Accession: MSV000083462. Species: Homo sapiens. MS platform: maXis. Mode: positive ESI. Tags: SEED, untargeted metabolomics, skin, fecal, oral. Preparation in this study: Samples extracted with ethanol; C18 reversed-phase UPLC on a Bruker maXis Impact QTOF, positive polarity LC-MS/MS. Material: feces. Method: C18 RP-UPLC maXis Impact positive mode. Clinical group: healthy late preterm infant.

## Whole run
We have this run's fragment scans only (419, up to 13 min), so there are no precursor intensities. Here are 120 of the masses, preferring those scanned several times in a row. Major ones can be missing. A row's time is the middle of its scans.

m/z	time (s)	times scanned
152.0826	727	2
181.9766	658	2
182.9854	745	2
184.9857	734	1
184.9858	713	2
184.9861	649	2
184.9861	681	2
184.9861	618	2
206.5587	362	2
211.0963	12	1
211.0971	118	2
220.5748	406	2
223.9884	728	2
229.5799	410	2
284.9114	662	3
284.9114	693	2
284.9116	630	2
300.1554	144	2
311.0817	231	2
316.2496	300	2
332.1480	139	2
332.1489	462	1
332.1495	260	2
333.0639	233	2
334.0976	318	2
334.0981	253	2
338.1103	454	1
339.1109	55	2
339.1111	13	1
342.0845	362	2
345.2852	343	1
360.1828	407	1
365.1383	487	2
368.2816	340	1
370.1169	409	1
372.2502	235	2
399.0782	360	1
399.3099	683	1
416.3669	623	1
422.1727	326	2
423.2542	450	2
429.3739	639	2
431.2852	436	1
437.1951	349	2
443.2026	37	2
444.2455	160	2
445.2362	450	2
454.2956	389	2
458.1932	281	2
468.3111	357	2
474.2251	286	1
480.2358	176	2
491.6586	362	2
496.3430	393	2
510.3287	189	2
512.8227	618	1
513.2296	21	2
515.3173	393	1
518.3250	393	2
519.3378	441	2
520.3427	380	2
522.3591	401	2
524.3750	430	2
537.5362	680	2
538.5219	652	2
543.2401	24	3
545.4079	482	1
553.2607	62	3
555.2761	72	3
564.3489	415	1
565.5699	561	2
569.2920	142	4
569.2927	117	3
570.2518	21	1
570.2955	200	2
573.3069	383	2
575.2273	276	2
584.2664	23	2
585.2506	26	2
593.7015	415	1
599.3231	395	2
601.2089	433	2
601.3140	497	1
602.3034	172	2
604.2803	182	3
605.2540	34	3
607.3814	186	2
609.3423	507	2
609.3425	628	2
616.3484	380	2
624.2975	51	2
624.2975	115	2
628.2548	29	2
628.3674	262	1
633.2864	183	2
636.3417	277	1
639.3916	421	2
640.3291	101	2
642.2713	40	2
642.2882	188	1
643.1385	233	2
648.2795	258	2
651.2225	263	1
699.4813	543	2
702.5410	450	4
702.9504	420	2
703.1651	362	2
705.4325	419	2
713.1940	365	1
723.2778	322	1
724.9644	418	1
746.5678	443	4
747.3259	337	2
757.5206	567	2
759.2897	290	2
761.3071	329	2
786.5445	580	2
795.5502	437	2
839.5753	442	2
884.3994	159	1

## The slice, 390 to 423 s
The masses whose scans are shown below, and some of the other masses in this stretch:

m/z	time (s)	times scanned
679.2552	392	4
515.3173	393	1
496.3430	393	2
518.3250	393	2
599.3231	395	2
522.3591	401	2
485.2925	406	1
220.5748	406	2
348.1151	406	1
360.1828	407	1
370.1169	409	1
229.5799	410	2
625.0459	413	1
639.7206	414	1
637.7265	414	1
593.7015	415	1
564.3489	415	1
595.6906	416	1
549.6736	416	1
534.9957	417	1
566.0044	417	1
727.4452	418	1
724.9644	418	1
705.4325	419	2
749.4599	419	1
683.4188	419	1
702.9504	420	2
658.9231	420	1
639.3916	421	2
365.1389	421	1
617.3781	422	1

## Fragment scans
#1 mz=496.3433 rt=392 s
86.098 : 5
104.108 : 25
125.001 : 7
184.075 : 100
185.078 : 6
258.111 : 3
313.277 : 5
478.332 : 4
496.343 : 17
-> [M+H]+ of LPC 16:0, C24H50NO7P (rule-based lipid annotation).
Peaks: 86.098 C5H12N+; 104.108 C5H14NO+; 125.001 C2H6O4P+; 496.343 C24H51NO7P+ (precursor)

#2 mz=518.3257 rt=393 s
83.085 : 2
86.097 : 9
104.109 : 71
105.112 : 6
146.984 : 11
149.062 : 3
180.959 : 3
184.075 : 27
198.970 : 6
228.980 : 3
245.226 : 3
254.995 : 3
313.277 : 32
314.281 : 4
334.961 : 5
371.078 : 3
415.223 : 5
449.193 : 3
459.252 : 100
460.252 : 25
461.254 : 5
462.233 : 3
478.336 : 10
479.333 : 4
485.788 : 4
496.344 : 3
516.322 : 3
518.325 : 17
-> Comes out with scan 1, and together they fit one molecule, C24H50NO7P, as [M+H]+ there and [M+Na]+ here. Level 3: C24H50NO7P | [M+Na]+ | LPC 16:0 or isomer.
Peaks: 86.097 C5H12N+; 104.109 C5H14NO+; 415.223 C19H37NaO6P+; 459.252 C21H41NaO7P+ (loss of C3H9N)

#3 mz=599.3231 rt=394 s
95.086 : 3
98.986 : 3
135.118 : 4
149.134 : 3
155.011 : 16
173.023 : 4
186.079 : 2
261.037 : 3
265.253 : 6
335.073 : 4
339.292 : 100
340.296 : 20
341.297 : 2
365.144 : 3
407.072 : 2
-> C27H52O12P+; most likely C27H51O12P as [M+H]+. No structure assigned. (p = 0.99).
Peaks: 155.011 C3H8O5P+; 265.253 C18H33O+; 335.073 C9H20O11P+; 339.292 C21H39O3+

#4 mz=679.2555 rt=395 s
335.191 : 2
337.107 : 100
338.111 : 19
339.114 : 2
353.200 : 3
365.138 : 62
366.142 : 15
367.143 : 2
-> Best ion formula, uncertain: C38H40NaO10+. Another ion of the same compound would help confirm this. (p = 0.61)

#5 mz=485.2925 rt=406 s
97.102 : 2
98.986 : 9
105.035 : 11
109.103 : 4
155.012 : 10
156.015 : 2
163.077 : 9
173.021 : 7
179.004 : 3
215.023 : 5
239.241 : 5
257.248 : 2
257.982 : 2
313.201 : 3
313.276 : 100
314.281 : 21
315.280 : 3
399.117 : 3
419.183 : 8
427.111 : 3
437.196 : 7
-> Tentatively the lipid LPG 16:0 (C22H45O9P, [M+H]+). This scan alone may not settle the call. (p = 0.51).
Peaks: 98.986 H4O4P+; 105.035 C7H5O+; 163.077 C10H11O2+; 173.021 C3H10O6P+; 313.276 C19H37O3+

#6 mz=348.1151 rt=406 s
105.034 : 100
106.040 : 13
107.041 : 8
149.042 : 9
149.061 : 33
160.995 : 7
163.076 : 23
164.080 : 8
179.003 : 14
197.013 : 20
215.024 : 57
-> No confident match or formula.

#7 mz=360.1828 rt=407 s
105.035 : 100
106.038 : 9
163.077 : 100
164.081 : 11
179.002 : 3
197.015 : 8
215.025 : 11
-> [M+NH4]+ of C20H22O5; best candidate, uncertain: Di(propylene glycol) dibenzoate, CC(COCC(C)OC(=O)c1ccccc1)OC(=O)c1ccccc1. (p = 0.62). Likely class: Benzene and substituted derivatives.
Peaks: 105.035 C7H5O+; 163.077 C10H11O2+
Candidates for C20H22O5 [M+NH4]+, with the chance of each: Di(propylene glycol) dibenzoate, CC(COCC(C)OC(=O)c1ccccc1)OC(=O)c1ccccc1 (62%); 2-(2-benzoyloxypropoxy)propyl benzoate, CC(COC(=O)c1ccccc1)OCC(C)OC(=O)c1ccccc1 (14%); 2-(1-benzoyloxypropan-2-yloxy)propyl benzoate, CC(COC(=O)c1ccccc1)OC(C)COC(=O)c1ccccc1 (6%); 3-(3-benzoyloxypropoxy)propyl benzoate, O=C(OCCCOCCCOC(=O)c1ccccc1)c1ccccc1 (4%); other (14%)

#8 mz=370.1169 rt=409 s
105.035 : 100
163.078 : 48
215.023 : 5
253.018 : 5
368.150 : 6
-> Ranked ion formulas (unconfirmed): C13H24NO9S+, score 0.32; C13H26NO7P2+, score 0.15.

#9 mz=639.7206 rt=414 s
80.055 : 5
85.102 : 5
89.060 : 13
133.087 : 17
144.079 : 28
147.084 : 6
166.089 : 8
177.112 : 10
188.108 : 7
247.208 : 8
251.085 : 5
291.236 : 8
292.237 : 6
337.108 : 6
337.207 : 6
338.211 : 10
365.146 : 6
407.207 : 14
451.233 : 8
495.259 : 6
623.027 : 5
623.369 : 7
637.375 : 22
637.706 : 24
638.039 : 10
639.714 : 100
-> Low-mass fragments fit 89.060 C4H9O2+, 85.102 C6H13+.

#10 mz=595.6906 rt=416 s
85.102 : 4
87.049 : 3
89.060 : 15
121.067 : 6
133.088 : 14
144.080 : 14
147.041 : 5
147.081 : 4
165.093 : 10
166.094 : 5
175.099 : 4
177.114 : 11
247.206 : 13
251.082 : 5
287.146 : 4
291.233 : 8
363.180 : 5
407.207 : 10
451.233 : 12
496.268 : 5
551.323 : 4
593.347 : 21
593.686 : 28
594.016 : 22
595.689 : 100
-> Low-mass fragments fit 89.060 C4H9O2+, 85.102 C6H13+.

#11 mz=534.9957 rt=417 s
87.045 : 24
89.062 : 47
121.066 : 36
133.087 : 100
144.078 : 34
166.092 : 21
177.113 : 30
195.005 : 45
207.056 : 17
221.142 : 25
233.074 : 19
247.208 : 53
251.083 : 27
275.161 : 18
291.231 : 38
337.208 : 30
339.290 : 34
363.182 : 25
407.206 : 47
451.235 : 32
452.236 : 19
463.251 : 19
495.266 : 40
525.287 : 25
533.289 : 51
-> Low-mass fragments fit 89.062 C4H9O2+, 87.045 C4H7O2+.

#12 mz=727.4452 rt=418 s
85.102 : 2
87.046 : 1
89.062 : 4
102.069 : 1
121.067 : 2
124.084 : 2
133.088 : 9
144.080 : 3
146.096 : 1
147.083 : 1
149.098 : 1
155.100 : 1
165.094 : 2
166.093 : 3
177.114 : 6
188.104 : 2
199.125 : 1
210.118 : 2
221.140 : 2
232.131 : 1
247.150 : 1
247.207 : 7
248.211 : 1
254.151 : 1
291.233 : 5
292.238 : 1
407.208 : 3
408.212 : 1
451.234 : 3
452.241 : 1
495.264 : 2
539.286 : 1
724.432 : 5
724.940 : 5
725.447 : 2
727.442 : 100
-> Low-mass fragments fit 89.062 C4H9O2+, 85.102 C6H13+.

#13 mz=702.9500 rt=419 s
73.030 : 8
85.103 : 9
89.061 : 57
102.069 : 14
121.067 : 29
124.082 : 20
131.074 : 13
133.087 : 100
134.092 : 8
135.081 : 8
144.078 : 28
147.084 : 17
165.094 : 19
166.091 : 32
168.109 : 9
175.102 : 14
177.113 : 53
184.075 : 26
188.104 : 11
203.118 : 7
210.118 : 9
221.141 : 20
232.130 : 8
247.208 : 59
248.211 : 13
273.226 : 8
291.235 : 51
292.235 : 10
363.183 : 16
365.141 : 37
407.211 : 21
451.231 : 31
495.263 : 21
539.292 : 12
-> Low-mass fragments fit 89.061 C4H9O2+, 85.103 C6H13+, 73.030 C3H5O2+.

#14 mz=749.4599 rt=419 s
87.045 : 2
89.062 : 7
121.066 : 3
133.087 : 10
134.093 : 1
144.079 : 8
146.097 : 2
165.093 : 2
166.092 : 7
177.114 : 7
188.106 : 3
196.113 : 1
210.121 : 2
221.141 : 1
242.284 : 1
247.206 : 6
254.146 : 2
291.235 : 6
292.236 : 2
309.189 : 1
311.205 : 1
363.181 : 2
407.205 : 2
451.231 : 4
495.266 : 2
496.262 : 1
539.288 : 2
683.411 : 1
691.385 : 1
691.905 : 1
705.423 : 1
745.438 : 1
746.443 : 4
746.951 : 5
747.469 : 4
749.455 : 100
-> Low-mass fragments fit 89.062 C4H9O2+, 87.045 C4H7O2+.

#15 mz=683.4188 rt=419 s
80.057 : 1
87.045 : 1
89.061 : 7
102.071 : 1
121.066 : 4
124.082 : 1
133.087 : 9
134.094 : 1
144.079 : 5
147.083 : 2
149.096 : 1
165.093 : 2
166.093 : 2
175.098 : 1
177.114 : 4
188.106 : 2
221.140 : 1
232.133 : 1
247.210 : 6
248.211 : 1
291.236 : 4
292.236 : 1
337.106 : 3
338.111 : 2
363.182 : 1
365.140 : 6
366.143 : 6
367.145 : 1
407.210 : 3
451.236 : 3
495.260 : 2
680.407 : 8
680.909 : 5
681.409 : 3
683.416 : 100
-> Low-mass fragments fit 89.061 C4H9O2+, 87.045 C4H7O2+.

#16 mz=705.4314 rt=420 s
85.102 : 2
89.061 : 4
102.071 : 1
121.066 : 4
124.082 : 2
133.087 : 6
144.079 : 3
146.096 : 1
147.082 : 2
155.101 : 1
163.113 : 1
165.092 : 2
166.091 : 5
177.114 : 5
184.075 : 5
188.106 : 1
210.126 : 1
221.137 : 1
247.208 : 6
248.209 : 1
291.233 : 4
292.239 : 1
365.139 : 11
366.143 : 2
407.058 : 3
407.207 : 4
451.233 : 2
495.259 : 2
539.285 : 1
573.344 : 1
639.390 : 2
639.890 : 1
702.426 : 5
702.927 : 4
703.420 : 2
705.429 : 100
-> Low-mass fragments fit 89.061 C4H9O2+, 85.102 C6H13+.

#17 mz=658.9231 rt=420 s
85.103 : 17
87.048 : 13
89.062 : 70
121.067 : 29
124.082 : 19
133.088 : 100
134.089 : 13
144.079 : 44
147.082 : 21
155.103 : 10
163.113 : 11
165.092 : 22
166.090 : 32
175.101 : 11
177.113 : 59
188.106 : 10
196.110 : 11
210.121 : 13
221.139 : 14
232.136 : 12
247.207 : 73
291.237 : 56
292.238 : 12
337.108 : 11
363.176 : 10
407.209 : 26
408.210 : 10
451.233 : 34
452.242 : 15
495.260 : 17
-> Low-mass fragments fit 89.062 C4H9O2+, 85.103 C6H13+.

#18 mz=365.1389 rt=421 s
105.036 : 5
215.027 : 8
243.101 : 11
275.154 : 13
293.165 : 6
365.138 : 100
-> Best ion formula, uncertain: C20H22NaO5+. This scan alone may not settle the call.

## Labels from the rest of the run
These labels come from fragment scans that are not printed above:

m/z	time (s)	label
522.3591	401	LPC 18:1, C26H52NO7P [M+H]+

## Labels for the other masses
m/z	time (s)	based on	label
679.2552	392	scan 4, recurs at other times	tentatively C38H40NaO10+ (perhaps background, or a peak's tail)
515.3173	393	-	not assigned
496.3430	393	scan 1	LPC 16:0, C24H50NO7P [M+H]+
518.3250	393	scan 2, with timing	probably [M+Na]+ of the molecule that gives 496.3430 (LPC 16:0)
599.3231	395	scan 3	probably C27H51O12P [M+H]+
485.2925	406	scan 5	tentatively LPG 16:0, C22H45O9P [M+H]+
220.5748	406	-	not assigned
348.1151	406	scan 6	not assigned
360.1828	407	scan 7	tentatively Di(propylene glycol) dibenzoate, C20H22O5 [M+NH4]+, usually a lab contaminant
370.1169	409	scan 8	not assigned
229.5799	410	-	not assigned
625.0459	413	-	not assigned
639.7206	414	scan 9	not assigned
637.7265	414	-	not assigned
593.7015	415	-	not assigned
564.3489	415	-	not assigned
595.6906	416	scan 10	not assigned
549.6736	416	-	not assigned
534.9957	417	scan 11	not assigned
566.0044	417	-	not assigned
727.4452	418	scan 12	not assigned
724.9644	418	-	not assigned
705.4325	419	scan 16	not assigned
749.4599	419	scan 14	not assigned
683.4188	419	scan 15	not assigned
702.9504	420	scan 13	not assigned
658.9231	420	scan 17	not assigned
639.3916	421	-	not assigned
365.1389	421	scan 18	tentatively C20H22NaO5+
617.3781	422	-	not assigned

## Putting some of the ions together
- At 393 s, 2 masses probably come from one molecule, LPC 16:0 (C24H50NO7P): 496.3430 [M+H]+ and 518.3250 [M+Na]+.